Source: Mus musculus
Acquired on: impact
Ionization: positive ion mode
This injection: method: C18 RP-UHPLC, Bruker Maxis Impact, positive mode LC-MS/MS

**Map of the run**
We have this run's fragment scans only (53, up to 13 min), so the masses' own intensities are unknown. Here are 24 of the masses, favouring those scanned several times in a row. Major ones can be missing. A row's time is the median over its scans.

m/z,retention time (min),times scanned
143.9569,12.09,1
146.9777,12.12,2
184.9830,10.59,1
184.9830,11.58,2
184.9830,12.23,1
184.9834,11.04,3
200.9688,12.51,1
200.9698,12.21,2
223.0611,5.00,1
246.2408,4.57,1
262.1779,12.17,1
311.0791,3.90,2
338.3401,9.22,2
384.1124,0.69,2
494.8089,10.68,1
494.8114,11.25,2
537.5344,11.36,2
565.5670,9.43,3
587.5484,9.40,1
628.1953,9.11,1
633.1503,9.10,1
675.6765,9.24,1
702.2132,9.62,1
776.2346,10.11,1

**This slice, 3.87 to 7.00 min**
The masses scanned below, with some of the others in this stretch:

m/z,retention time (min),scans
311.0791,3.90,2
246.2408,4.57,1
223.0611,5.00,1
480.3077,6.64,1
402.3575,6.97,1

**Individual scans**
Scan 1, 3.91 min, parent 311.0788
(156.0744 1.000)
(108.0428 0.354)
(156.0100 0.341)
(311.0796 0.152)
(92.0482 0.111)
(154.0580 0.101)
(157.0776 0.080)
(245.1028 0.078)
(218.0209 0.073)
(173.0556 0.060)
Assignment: [M+H]+ of C12H14N4O4S, probably Sulfadimethoxine, COc1cc(NS(=O)(=O)c2ccc(N)cc2)nc(OC)n1. Some main peaks are unassigned, so the spectrum may be mixed.

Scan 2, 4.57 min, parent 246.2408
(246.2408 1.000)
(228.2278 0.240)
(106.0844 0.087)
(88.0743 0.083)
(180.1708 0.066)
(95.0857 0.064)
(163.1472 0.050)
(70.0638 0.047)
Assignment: Tentative composition C14H32NO2+. This scan alone may not settle the call.

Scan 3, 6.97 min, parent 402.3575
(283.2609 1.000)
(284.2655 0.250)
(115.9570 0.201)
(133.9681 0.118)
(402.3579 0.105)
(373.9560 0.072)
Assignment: Tentative composition C23H48NO4+. Confidence 0.69.
Assigned peaks: m/z 283.2609 C18H35O2+; m/z 402.3579 precursor
Candidates, with the chance of each: 2-hexadecanoyloxyethyl-bis(2-hydroxyethyl)-methylazanium, CCCCCCCCCCCCCCCC(=O)OCC[N+](C)(CCO)CCO as [M]+ 24%; 2-[2-[2-(methylamino)ethoxy]ethoxy]ethyl hexadecanoate, CCCCCCCCCCCCCCCC(=O)OCCOCCOCCNC as [M+H]+ 5%; not listed 71%

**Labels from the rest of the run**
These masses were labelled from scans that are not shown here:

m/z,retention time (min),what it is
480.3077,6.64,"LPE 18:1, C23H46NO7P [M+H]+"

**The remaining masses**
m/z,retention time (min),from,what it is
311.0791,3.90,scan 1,"likely Sulfadimethoxine, C12H14N4O4S [M+H]+ (the spectrum may be mixed), often an added standard"
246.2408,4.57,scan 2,tentatively C14H32NO2+
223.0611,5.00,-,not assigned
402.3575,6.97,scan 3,tentatively C23H48NO4+